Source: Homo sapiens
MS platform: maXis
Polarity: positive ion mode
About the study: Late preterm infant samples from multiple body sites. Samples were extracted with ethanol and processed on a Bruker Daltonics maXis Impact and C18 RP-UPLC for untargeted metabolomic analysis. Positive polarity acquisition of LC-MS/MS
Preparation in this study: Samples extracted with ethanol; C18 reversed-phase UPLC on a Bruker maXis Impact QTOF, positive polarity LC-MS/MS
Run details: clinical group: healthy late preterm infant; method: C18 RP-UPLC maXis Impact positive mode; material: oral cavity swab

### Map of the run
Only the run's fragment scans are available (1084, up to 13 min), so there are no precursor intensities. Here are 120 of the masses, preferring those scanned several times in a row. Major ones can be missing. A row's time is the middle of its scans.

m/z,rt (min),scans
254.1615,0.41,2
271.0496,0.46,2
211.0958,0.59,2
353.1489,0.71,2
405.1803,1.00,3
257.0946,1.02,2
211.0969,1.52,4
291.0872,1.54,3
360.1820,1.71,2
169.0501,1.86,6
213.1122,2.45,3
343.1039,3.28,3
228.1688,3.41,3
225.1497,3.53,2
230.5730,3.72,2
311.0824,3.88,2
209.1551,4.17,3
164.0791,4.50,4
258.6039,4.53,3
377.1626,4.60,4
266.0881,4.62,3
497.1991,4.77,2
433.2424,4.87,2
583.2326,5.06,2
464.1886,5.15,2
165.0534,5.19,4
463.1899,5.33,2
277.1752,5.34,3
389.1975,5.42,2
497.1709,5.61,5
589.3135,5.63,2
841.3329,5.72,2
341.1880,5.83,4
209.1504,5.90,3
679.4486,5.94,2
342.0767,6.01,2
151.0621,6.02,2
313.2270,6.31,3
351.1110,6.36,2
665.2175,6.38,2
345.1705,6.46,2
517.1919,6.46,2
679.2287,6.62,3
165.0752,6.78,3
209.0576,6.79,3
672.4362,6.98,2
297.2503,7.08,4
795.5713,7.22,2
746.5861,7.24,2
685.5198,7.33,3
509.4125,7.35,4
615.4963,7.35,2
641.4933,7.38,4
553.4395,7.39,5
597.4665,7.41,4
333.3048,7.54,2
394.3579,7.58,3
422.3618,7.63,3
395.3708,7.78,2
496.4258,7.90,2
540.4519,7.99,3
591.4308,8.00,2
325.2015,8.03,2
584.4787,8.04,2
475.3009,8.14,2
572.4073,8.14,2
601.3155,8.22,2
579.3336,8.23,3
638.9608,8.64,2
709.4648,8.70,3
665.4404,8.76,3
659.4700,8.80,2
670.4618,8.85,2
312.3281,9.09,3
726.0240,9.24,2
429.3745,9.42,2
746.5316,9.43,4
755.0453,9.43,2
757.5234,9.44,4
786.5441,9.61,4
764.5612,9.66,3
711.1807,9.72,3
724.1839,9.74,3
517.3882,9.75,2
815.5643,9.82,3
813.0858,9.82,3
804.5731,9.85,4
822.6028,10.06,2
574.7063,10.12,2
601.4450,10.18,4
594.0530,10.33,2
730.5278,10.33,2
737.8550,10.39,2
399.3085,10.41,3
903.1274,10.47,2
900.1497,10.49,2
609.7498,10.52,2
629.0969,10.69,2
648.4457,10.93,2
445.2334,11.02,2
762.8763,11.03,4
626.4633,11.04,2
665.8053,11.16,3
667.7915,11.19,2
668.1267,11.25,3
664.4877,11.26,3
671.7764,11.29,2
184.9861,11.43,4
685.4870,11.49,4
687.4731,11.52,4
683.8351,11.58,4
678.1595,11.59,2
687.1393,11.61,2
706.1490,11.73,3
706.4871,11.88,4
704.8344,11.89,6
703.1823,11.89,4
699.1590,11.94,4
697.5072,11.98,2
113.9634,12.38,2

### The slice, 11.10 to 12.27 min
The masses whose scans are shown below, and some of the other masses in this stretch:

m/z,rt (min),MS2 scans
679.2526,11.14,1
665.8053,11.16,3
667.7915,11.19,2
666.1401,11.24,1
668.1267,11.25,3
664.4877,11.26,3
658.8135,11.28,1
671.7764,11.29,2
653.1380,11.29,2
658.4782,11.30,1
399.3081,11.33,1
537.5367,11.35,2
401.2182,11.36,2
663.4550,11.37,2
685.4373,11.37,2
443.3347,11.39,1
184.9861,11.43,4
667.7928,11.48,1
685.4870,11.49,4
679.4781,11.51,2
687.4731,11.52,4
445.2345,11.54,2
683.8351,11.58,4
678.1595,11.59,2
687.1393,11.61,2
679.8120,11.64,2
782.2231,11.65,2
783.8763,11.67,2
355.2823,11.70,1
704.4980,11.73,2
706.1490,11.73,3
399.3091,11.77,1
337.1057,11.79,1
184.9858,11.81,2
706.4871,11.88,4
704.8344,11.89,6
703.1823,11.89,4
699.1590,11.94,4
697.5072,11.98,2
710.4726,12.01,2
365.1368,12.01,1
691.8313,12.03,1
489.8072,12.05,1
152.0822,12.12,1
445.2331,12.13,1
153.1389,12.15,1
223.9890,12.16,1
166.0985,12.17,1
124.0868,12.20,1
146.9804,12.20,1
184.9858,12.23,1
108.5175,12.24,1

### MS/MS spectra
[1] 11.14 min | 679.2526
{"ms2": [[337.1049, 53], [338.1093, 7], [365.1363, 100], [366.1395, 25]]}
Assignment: Ranked ion formulas (unconfirmed): C35H39N2O12+, score 0.09.

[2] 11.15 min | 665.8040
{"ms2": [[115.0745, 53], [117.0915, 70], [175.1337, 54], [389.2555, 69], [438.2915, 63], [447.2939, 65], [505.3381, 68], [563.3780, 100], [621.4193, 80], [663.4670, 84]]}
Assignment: Low-mass fragments fit 117.0915 C6H13O2+.

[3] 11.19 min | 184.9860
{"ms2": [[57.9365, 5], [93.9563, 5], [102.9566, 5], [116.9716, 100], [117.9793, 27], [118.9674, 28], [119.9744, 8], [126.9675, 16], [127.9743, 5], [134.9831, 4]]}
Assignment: Likely inorganic or metal-containing ion. Confidence 0.80.

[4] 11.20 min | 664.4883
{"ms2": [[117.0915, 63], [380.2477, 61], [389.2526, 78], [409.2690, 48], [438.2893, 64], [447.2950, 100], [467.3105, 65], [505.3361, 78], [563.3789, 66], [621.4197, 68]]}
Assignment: Low-mass fragments fit 117.0915 C6H13O2+.

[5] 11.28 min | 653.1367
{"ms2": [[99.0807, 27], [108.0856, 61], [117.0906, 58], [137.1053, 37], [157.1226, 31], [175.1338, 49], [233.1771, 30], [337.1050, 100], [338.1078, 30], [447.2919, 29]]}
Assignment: Low-mass fragments fit 99.0807 C6H11O+.

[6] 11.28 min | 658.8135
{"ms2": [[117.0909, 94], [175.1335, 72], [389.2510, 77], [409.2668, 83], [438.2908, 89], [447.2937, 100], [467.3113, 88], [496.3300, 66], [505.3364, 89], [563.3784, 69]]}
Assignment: No annotation.

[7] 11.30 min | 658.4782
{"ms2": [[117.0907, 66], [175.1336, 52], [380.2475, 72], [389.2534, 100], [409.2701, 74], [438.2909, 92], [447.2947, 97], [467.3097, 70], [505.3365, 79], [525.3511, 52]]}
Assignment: No confident match or formula.

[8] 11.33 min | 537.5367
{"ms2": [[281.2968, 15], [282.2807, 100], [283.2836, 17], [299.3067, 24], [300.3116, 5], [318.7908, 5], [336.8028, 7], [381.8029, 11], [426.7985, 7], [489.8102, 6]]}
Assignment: Tentatively N-[2-(hexadecanoylamino)ethyl]hexadecanamide, CCCCCCCCCCCCCCCC(=O)NCCNC(=O)CCCCCCCCCCCCCCC or a related isomer (C34H68N2O2, [M+H]+). Confidence 0.66. Likely class: Fatty Acyls.
Peak assignments:
  281.2968 C18H37N2+
  282.2807 C18H36NO+
  299.3067 C18H39N2O+

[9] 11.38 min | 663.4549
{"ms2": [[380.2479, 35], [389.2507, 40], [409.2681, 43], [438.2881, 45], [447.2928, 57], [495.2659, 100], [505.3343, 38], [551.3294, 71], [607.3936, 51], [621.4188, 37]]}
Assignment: The ion is C42H64O4P+. This scan alone may not settle the call.

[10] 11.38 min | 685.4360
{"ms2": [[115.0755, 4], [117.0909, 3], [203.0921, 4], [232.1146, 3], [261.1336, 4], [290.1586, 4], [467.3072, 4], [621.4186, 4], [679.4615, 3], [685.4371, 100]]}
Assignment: The ion is C42H63NaO4P+. This ion alone may not settle the call.

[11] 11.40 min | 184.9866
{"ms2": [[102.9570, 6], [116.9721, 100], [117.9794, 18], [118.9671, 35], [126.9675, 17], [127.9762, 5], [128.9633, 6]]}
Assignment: Likely inorganic or metal-containing ion. Confidence 0.80.

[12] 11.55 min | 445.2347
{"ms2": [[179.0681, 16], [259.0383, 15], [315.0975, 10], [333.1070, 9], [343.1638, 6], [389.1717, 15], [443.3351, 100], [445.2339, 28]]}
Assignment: Ion formula probably C20H39NaO7P+. Some main peaks are unassigned, so the spectrum may be mixed.

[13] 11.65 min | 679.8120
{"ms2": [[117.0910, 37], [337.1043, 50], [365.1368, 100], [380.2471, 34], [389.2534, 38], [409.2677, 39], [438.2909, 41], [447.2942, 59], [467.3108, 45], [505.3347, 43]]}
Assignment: Unknown.

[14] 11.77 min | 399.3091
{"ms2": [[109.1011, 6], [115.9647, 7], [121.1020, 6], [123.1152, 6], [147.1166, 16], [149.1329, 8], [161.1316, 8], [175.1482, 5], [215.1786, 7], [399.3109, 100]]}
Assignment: Low-mass fragments fit 149.1329 C11H17+, 147.1166 C11H15+, 121.1020 C9H13+, 109.1011 C8H13+.

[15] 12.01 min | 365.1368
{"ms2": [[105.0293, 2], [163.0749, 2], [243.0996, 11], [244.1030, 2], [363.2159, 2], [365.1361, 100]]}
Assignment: C20H22NaO5+; most likely C20H22O5 as [M+Na]+. No structure assigned. Confidence 0.73.
Peak assignments:
  163.0749 C10H11O2+
  243.0996 C13H16NaO3+
  365.1361 precursor
Candidates for C20H22O5 [M+Na]+, with the chance of each:
  Di(propylene glycol) dibenzoate, CC(COCC(C)OC(=O)c1ccccc1)OC(=O)c1ccccc1 (0.42)
  3-(2-benzoyloxypropoxy)propyl benzoate, CC(COCCCOC(=O)c1ccccc1)OC(=O)c1ccccc1 (0.05)
  2-(2-benzoyloxypropoxy)propyl benzoate, CC(COC(=O)c1ccccc1)OCC(C)OC(=O)c1ccccc1 (0.05)
  none of these (0.48)

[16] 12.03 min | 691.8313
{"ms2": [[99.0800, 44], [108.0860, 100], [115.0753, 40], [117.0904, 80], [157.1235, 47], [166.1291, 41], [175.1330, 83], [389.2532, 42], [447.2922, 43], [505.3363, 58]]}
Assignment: Low-mass fragments fit 157.1235 C9H17O2+.

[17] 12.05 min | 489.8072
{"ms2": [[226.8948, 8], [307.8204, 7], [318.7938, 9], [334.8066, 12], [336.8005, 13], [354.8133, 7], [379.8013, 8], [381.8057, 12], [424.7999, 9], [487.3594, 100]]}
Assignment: Likely inorganic or metal-containing ion. Confidence 0.80.

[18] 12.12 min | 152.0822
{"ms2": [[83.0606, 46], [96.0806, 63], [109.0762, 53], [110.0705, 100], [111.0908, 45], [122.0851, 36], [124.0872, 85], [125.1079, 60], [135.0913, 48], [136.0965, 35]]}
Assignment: C7H10N3O+; most likely C7H9N3O as [M+H]+. No structure assigned. Confidence 0.89.
Peak assignments:
  83.0606 C4H7N2+ loss of C3H3NO
  96.0806 C6H10N+ loss of CN2O
  109.0762 C6H9N2+ loss of HNCO
  110.0705 C5H8N3+ loss of C2H2O
  124.0872 C6H10N3+ loss of CO
Candidates for C7H11N3O2 [M+H-H2O]+, with the chance of each:
  1-Methyl-L-histidine, Cn1cnc(CC(N)C(=O)O)c1 (0.17)
  none of these (0.83)

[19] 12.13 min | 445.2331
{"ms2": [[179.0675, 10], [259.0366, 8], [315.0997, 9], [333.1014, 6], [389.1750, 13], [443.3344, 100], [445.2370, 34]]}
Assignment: The ion is C20H39NaO7P+. This ion alone may not settle the call. Some main peaks are unassigned, so the spectrum may be mixed.

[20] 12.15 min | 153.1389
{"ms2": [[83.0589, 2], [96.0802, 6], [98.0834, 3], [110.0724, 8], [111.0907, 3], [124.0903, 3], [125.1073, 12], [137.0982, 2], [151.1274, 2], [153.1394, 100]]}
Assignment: The ion is C9H17N2+.

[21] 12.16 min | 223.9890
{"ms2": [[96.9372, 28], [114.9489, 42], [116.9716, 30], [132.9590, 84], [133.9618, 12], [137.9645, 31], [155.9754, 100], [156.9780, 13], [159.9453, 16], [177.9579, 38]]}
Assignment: Likely inorganic or metal-containing ion. Confidence 0.80.

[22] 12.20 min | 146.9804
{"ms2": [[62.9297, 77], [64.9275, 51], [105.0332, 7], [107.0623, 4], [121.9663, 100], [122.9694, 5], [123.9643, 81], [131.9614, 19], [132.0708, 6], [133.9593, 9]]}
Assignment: Likely inorganic or metal-containing ion. Confidence 0.80.

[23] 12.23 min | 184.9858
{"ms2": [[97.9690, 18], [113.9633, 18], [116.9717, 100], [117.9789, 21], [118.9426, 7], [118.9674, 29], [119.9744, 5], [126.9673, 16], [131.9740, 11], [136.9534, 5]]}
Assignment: Likely inorganic or metal-containing ion. Confidence 0.80.

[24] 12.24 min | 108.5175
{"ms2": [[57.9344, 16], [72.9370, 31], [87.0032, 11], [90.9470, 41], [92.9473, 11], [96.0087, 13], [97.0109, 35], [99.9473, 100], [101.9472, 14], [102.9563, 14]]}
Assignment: Likely inorganic or metal-containing ion. This scan alone may not settle the call. Confidence 0.78.

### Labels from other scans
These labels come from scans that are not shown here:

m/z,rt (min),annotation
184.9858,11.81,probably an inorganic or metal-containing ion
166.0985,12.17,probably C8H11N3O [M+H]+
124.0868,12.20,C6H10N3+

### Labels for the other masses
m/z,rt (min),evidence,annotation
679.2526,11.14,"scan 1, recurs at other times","unlabelled (perhaps background, or a peak's tail)"
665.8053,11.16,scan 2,unlabelled
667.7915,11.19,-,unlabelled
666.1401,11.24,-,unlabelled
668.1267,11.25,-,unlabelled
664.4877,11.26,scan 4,unlabelled
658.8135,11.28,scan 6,unlabelled
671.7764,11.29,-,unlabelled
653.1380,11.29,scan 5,unlabelled
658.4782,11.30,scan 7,unlabelled
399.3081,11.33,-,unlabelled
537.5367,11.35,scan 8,"tentatively N-[2-(hexadecanoylamino)ethyl]hexadecanamide or an isomer, C34H68N2O2 [M+H]+, usually a lab contaminant"
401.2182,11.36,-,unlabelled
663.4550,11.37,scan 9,probably C42H64O4P+
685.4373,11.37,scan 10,probably C42H63NaO4P+
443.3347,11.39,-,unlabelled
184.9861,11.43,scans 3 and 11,probably an inorganic or metal-containing ion
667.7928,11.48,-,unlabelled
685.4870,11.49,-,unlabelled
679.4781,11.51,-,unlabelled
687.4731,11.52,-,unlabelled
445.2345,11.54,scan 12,tentatively C20H39NaO7P+ (the spectrum may be mixed)
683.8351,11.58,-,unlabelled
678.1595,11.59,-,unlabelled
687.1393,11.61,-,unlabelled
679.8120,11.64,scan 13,unlabelled
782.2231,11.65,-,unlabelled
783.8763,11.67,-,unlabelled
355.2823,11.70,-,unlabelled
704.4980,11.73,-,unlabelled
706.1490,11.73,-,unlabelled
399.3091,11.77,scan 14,unlabelled
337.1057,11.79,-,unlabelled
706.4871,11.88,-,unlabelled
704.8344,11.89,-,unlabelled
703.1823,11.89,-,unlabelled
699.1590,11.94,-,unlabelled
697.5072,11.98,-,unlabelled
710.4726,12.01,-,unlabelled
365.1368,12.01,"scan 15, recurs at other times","probably C20H22O5 [M+Na]+ (perhaps background, or a peak's tail)"
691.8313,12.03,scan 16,unlabelled
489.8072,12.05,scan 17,probably an inorganic or metal-containing ion
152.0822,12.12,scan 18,probably C7H9N3O [M+H]+
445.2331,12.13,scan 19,probably C20H39NaO7P+ (the spectrum may be mixed)
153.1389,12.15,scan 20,probably C9H17N2+
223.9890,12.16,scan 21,probably an inorganic or metal-containing ion
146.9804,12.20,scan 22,probably an inorganic or metal-containing ion
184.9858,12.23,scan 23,probably an inorganic or metal-containing ion
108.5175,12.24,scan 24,probably an inorganic or metal-containing ion